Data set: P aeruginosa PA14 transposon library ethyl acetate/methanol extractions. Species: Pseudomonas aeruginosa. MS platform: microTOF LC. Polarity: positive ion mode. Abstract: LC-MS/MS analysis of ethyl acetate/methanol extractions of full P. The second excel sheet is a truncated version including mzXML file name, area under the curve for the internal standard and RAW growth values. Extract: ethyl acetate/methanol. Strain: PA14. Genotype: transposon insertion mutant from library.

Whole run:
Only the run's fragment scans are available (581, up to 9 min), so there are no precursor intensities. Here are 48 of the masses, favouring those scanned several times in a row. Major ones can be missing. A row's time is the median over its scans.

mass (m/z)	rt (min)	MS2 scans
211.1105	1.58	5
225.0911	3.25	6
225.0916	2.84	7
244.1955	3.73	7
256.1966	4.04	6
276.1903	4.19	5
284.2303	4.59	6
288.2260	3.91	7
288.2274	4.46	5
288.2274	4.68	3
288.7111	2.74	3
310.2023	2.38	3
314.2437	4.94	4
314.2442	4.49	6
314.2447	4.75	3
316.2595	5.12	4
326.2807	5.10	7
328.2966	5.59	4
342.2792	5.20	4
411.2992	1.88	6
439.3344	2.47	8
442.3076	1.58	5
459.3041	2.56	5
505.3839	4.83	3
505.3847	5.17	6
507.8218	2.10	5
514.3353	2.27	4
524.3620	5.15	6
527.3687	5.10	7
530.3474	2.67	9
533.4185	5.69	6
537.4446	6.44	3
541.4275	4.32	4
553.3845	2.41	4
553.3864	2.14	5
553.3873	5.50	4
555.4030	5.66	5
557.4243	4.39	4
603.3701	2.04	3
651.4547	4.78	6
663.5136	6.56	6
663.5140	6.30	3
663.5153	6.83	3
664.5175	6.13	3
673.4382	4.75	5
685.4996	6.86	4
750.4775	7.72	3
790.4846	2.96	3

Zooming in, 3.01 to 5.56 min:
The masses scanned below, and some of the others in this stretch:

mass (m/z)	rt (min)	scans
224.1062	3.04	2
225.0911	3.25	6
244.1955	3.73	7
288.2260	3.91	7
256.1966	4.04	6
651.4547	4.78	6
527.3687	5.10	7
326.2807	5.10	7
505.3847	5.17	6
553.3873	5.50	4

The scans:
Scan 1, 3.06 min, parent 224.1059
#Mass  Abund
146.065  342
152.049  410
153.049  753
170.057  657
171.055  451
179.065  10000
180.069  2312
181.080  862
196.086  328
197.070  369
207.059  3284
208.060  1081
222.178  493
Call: The ion is C13H15NNaO+. Another ion of the same compound would help confirm this. Some main peaks are unassigned, so the spectrum may be mixed.

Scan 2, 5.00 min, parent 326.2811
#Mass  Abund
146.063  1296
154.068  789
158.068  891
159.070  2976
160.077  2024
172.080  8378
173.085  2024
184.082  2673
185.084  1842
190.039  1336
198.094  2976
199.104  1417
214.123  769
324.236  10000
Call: Best ion formula, uncertain: C21H37NNa+. Another ion of the same compound would help confirm this. Some main peaks are unassigned, so the spectrum may be mixed.

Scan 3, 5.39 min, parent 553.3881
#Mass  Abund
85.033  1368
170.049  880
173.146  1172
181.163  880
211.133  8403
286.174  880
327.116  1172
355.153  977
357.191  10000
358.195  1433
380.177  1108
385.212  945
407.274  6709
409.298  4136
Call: Best ion formula, uncertain: C33H54NaO5+. Another ion of the same compound would help confirm this.
Peaks:
- 211.133: C12H19O3+
- 355.153: C19H24NaO5+
- 407.274: C22H40NaO5+
- 409.298: C24H41O5+

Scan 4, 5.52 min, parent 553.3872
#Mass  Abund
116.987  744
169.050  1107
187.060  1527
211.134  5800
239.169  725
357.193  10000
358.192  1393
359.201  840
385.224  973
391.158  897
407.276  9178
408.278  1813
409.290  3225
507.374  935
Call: Best ion formula, uncertain: C33H54NaO5+. Another ion of the same compound would help confirm this.
Peaks:
- 169.050: C8H9O4+
- 187.060: C8H11O5+
- 211.134: C12H19O3+

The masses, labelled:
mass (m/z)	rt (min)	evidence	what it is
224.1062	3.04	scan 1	probably C13H15NNaO+ (the spectrum may be mixed)
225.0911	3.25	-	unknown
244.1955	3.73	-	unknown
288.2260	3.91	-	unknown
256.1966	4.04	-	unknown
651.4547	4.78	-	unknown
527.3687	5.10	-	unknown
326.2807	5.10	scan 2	tentatively C21H37NNa+ (the spectrum may be mixed)
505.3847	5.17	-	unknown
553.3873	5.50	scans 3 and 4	tentatively C33H54NaO5+